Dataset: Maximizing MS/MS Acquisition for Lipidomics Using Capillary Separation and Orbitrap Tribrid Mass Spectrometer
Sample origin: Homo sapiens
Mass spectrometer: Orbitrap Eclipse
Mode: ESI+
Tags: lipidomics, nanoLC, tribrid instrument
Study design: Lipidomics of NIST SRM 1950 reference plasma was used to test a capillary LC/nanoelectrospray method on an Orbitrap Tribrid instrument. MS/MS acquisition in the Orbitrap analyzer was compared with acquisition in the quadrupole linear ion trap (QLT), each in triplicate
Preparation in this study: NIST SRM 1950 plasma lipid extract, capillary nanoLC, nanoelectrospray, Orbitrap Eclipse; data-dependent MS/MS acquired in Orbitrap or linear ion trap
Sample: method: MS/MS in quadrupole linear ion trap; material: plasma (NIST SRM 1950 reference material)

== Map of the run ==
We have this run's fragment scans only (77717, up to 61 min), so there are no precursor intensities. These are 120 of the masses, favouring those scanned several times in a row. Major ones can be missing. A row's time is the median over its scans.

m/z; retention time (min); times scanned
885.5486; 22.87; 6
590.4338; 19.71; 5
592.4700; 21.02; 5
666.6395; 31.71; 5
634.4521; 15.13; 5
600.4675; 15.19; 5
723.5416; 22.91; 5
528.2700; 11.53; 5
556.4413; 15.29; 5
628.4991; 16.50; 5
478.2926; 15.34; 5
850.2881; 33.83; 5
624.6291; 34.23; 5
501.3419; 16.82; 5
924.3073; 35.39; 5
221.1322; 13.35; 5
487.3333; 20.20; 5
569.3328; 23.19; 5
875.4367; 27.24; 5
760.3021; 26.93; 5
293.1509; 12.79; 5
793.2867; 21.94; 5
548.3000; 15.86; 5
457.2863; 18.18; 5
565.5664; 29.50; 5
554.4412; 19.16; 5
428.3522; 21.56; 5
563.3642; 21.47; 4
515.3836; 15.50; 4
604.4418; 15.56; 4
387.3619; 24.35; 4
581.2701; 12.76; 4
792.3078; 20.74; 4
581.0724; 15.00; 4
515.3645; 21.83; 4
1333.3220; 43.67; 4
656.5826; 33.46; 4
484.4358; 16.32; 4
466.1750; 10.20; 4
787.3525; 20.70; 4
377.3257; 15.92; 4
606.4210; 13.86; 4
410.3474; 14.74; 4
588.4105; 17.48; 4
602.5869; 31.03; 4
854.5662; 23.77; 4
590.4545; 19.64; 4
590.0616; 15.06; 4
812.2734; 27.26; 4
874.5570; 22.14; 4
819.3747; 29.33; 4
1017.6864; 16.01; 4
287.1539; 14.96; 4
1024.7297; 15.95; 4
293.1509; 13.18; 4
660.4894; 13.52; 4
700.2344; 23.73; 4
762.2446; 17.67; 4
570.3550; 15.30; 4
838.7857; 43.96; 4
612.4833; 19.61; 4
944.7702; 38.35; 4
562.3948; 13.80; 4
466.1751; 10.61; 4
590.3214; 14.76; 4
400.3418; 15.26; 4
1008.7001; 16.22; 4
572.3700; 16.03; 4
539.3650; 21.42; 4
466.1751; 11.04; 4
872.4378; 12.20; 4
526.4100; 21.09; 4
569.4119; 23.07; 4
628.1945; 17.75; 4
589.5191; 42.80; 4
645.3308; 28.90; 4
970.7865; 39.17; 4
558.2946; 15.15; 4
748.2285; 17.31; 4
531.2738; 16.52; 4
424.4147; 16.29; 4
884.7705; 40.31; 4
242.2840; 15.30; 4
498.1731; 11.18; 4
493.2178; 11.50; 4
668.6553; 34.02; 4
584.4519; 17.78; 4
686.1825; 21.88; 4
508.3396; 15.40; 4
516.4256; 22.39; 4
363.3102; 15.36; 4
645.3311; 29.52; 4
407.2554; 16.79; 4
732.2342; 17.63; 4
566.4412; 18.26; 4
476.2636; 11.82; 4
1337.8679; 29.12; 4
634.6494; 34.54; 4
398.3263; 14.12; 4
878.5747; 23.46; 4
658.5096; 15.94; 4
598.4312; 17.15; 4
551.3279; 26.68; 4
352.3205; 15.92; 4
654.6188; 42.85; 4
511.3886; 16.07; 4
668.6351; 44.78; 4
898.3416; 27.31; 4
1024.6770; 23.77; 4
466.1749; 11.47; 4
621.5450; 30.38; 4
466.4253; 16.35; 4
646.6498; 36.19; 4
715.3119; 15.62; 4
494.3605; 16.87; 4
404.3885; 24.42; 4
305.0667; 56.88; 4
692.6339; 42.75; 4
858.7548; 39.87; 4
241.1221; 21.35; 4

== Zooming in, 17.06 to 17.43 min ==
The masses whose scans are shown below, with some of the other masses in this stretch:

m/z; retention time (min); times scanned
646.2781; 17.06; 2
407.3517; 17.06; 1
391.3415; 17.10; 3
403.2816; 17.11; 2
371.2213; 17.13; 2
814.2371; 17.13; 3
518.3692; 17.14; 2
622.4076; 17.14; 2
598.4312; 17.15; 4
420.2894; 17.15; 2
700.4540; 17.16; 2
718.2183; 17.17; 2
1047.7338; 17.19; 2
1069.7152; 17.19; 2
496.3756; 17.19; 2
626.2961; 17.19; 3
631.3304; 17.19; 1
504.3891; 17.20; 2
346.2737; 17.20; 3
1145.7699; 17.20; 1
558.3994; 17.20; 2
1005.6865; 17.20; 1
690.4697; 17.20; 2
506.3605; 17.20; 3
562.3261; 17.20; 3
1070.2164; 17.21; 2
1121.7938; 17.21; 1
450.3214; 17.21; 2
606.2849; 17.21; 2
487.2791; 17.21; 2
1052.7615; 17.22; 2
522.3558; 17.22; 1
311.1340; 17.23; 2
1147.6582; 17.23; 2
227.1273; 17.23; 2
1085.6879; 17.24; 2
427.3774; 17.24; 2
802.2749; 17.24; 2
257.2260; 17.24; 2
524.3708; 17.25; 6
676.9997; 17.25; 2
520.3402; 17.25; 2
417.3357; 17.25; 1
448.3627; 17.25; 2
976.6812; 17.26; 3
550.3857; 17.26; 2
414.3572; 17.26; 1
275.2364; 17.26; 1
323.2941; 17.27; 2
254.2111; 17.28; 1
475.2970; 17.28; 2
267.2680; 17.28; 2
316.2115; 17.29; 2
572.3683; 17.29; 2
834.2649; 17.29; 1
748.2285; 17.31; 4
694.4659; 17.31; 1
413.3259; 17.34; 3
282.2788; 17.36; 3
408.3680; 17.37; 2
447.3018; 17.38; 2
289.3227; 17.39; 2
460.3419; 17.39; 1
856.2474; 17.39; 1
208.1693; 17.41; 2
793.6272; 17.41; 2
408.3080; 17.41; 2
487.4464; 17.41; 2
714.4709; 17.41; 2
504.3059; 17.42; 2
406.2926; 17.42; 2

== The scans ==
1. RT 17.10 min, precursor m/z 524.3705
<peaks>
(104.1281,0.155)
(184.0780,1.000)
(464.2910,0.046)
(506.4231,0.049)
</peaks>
Tentative composition C26H55NO7P+. Some main peaks are unassigned, so the spectrum may be mixed.

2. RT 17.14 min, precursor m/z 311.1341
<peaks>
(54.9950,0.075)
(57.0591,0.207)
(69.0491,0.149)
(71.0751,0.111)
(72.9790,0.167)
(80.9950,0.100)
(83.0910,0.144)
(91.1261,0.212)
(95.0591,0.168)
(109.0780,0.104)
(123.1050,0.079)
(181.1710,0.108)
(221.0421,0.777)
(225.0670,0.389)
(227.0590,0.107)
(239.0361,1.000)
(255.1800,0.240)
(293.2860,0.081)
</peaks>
Reads as siloxane background ion. This scan alone may not settle the call.

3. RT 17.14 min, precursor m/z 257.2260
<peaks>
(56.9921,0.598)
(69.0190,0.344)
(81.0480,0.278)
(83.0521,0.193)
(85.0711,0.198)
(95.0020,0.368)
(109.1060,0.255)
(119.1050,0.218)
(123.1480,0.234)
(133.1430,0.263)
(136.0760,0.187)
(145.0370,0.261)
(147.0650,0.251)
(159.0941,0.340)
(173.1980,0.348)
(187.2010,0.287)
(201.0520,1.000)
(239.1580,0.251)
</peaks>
No annotation.

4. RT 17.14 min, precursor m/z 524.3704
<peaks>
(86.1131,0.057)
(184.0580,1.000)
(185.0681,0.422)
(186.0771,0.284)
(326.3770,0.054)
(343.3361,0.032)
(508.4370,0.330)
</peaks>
Tentative composition C26H55NO7P+.

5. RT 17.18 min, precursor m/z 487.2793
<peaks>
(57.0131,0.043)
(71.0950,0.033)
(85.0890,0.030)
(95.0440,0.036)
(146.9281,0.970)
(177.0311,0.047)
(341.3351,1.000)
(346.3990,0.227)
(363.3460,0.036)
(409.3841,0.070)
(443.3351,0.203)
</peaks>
Tentative composition C23H45NaO7P+. This scan alone may not settle the call.

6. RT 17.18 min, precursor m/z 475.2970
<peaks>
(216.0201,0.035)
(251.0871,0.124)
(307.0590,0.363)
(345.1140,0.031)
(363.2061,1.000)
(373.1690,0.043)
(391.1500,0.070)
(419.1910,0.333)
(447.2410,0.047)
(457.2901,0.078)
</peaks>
[M+H]+ of C28H43O4P; best candidate, uncertain: bis(2,4-ditert-butylphenyl) hydrogen phosphate, CC(C)(C)c1ccc(OP(=O)(O)Oc2ccc(C(C)(C)C)cc2C(C)(C)C)c(C(C)(C)C)c1. Class: Organic phosphoric acids and derivatives. This scan alone may not settle the call.
Peak assignments: 363.2061 C21H32O3P+
Possible structures for C28H43O4P [M+H]+ (probability): bis(2,4-ditert-butylphenyl) hydrogen phosphate, CC(C)(C)c1ccc(OP(=O)(O)Oc2ccc(C(C)(C)C)cc2C(C)(C)C)c(C(C)(C)C)c1: 52%; none of these: 48%

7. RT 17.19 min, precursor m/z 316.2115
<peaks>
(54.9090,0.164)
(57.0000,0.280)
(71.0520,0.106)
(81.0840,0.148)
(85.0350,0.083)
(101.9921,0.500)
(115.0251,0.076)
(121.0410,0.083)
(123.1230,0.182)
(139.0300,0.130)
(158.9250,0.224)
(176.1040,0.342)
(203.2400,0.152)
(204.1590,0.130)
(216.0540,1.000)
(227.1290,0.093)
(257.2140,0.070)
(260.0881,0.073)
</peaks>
Tentative composition C16H30NO5+. This scan alone may not settle the call. Some main peaks are unassigned, so the spectrum may be mixed.

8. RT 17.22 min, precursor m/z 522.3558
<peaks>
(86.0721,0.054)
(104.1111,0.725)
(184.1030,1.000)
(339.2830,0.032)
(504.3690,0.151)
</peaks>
Ion formula C26H53NO7P+; adduct and structure open. This scan alone may not settle the call. Some main peaks are unassigned, so the spectrum may be mixed.

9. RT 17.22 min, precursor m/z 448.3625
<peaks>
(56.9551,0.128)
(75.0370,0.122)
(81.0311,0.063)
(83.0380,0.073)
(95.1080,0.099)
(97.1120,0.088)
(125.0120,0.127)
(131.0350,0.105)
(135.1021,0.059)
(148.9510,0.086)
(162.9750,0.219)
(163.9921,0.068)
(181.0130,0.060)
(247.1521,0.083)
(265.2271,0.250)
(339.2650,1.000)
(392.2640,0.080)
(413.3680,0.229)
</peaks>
Tentative composition C24H50NO6+. This scan alone may not settle the call. Some main peaks are unassigned, so the spectrum may be mixed.

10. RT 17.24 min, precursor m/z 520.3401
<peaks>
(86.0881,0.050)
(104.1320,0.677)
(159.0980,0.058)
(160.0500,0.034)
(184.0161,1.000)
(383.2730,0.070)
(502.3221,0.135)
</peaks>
Tentative composition C26H51NO7P+.
Peak assignments: 184.0161 C7H7NO3P+

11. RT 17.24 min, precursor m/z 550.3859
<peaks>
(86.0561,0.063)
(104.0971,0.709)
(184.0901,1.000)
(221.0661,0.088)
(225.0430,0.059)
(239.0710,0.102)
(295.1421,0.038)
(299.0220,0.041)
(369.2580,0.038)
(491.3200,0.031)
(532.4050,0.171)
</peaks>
Tentative composition C28H57NO7P+. This scan alone may not settle the call.

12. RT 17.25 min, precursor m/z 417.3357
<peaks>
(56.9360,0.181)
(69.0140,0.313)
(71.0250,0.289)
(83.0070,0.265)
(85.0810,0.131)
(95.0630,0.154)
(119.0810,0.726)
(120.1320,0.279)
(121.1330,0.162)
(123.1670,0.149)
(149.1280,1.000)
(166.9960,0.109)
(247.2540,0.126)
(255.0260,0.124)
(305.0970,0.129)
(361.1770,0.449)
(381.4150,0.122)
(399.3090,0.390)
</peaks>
Tentative composition C27H45O3+. Some main peaks are unassigned, so the spectrum may be mixed.

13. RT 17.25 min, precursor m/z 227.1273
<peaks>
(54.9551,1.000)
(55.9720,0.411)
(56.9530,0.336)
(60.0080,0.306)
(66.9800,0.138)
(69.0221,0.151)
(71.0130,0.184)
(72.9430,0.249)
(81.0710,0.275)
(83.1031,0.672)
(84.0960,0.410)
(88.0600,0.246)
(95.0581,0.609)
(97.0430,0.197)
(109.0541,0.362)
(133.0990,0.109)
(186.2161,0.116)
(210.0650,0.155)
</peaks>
Tentative composition C12H19O4+. This scan alone may not settle the call. Some main peaks are unassigned, so the spectrum may be mixed.

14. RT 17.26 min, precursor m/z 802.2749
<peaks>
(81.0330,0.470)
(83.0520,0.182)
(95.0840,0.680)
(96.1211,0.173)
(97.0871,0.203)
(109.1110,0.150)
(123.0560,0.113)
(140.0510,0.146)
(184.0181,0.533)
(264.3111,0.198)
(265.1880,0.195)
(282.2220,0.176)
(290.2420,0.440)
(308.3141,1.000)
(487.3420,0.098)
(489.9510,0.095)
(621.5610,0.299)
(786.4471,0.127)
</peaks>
No annotation.

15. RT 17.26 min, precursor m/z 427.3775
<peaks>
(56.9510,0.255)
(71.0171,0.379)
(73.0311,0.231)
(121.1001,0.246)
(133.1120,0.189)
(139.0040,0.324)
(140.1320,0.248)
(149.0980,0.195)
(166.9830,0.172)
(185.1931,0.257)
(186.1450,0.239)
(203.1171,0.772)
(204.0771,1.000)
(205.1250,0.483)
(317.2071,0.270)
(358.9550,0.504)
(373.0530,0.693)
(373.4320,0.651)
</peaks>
Ion formula C26H51O4+; adduct and structure open. This scan alone may not settle the call. Some main peaks are unassigned, so the spectrum may be mixed.

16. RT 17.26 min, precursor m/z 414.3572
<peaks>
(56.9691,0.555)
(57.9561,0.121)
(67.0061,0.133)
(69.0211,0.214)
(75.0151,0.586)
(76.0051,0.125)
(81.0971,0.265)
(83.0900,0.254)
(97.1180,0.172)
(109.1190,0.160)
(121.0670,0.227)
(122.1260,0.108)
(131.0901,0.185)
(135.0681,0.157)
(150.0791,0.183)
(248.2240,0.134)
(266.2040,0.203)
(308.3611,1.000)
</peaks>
Tentative composition C24H48NO4+. Some main peaks are unassigned, so the spectrum may be mixed.

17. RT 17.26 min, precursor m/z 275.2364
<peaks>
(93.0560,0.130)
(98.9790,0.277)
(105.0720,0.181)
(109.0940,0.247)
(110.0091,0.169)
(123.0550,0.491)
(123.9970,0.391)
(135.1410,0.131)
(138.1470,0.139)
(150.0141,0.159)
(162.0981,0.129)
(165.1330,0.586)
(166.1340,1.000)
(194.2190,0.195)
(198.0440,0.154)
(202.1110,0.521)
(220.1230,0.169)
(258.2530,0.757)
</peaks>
No annotation.

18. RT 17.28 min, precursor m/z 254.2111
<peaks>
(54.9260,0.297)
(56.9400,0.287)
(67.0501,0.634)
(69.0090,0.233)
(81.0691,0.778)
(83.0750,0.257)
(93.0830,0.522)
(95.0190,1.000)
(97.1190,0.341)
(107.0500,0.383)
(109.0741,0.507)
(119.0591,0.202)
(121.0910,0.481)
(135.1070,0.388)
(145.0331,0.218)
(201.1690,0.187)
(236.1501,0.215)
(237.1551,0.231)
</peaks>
No confident match or formula.

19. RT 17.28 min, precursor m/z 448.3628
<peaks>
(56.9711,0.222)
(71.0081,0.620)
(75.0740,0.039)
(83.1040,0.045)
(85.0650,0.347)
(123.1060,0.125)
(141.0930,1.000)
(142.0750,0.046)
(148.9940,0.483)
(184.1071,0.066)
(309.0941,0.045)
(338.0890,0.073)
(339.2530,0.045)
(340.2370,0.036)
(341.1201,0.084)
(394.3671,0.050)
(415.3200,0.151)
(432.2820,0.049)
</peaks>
Ion formula C24H50NO6+; adduct and structure open. This scan alone may not settle the call. Some main peaks are unassigned, so the spectrum may be mixed.

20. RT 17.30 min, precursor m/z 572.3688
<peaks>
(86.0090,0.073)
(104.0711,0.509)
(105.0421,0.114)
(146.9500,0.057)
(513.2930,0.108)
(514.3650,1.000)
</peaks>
Ion C28H56NNaO7P+, likely [M+Na]+ of C28H56NO7P; structure open. Class: Glycerophospholipids. This scan alone may not settle the call.
Peak assignments: 514.3650 C28H53NO5P+; 513.2930 C25H47NaO7P+ loss of C3H9N; 104.0711 C4H10NO2+

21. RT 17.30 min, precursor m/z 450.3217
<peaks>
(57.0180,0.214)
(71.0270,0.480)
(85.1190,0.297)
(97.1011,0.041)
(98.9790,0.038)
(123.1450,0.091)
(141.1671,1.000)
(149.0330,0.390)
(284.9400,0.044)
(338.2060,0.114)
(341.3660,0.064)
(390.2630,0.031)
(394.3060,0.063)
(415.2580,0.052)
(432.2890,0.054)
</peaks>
Tentative composition C26H44NO5+. This scan alone may not settle the call.

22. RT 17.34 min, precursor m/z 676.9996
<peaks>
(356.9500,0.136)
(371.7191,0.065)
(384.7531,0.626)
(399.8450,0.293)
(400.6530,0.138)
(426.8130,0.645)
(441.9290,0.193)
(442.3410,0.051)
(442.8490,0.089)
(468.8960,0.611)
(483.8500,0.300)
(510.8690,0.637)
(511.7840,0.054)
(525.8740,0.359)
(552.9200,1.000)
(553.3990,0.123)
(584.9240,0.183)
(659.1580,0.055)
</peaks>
Reads as inorganic or metal-containing ion.

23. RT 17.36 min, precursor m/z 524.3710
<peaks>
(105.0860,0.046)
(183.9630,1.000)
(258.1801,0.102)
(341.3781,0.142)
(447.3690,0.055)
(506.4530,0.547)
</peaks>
Ion formula C26H55NO7P+; adduct and structure open.

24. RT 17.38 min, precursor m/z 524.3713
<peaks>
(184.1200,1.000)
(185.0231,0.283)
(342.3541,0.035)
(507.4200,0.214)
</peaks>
Tentative composition C26H55NO7P+. Some main peaks are unassigned, so the spectrum may be mixed.

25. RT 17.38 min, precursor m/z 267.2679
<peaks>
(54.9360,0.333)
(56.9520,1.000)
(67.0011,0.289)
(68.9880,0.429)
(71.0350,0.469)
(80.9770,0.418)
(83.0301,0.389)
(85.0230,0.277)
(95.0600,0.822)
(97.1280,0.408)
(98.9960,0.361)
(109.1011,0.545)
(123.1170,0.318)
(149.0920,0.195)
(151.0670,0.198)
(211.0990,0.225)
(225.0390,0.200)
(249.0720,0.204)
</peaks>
Unassigned.

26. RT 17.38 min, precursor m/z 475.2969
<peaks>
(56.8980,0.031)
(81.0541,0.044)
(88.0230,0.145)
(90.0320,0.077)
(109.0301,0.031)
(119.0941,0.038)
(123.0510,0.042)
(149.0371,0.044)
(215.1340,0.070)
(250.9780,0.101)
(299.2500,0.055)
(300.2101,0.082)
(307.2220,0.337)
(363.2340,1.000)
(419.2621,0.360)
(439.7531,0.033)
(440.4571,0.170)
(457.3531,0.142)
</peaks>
Ion formula C28H44O4P+; adduct and structure open. This scan alone may not settle the call.

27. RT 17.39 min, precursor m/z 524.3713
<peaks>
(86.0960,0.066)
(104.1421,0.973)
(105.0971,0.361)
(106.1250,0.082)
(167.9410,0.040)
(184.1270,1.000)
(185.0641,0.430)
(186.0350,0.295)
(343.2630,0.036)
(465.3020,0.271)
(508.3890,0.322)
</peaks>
Tentative composition C26H55NO7P+. Some main peaks are unassigned, so the spectrum may be mixed.

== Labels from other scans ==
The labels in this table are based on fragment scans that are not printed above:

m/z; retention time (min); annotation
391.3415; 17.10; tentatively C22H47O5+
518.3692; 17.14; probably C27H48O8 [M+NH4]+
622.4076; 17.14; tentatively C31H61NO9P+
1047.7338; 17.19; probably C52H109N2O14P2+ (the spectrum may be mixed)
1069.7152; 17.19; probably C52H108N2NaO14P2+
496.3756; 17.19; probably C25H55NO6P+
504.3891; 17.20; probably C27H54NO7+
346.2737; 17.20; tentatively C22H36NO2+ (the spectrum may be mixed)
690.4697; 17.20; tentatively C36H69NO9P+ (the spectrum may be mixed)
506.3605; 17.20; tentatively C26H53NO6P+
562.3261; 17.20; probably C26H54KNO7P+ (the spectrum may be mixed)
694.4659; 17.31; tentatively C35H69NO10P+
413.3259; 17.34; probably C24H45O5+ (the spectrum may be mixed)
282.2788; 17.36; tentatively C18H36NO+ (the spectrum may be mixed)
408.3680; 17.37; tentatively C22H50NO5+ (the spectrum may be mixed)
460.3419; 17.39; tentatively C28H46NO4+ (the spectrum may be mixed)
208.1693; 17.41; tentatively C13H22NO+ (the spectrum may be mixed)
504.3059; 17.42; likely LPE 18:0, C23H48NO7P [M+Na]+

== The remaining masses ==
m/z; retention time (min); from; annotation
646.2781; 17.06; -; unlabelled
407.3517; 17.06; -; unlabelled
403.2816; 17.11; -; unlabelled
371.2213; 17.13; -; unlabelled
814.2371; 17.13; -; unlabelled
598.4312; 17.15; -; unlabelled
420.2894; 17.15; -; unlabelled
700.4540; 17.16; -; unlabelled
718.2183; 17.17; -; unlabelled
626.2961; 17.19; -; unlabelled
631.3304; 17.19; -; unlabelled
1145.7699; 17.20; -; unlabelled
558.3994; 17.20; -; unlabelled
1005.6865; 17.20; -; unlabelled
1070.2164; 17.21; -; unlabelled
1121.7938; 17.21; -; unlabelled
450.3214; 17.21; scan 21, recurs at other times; tentatively C26H44NO5+ (perhaps background, or a peak's tail)
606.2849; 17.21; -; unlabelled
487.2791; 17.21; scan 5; tentatively C23H45NaO7P+
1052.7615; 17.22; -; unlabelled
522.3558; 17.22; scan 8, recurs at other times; probably C26H53NO7P+ (the spectrum may be mixed) (perhaps background, or a peak's tail)
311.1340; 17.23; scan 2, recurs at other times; probably a siloxane background ion (perhaps background, or a peak's tail)
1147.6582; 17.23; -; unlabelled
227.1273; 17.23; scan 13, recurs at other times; tentatively C12H19O4+ (the spectrum may be mixed) (perhaps background, or a peak's tail)
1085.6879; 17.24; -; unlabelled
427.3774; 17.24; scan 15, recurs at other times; probably C26H51O4+ (the spectrum may be mixed) (perhaps background, or a peak's tail)
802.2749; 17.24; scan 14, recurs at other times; unlabelled (perhaps background, or a peak's tail)
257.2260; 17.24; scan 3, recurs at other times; unlabelled (perhaps background, or a peak's tail)
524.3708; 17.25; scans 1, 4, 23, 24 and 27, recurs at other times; tentatively C26H55NO7P+ (the spectrum may be mixed) (perhaps background, or a peak's tail)
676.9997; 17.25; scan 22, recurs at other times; probably an inorganic or metal-containing ion (perhaps background, or a peak's tail)
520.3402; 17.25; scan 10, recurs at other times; tentatively C26H51NO7P+ (perhaps background, or a peak's tail)
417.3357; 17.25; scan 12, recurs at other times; tentatively C27H45O3+ (the spectrum may be mixed) (perhaps background, or a peak's tail)
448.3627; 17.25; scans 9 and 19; tentatively C24H50NO6+ (the spectrum may be mixed)
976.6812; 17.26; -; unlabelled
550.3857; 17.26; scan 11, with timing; probably [M+H]+ of the molecule that gives 572.3683 (C28H56NO7P)
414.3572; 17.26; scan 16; tentatively C24H48NO4+ (the spectrum may be mixed)
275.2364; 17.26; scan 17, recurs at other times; unlabelled (perhaps background, or a peak's tail)
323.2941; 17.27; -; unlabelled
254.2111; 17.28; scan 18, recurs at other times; unlabelled (perhaps background, or a peak's tail)
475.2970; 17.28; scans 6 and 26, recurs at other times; tentatively bis(2,4-ditert-butylphenyl) hydrogen phosphate, C28H43O4P [M+H]+, usually a lab contaminant (perhaps background, or a peak's tail)
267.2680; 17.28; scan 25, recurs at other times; unlabelled (perhaps background, or a peak's tail)
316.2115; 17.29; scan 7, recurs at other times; tentatively C16H30NO5+ (the spectrum may be mixed) (perhaps background, or a peak's tail)
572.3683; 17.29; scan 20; probably C28H56NO7P [M+Na]+
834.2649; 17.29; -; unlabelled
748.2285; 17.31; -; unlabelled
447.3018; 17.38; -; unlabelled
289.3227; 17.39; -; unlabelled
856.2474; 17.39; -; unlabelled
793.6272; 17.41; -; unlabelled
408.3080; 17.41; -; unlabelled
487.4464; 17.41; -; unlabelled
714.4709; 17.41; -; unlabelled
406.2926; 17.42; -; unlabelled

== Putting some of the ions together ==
- At 17.29 min, 2 masses probably come from one molecule, C28H56NO7P: 572.3683 [M+Na]+ and 550.3857 [M+H]+.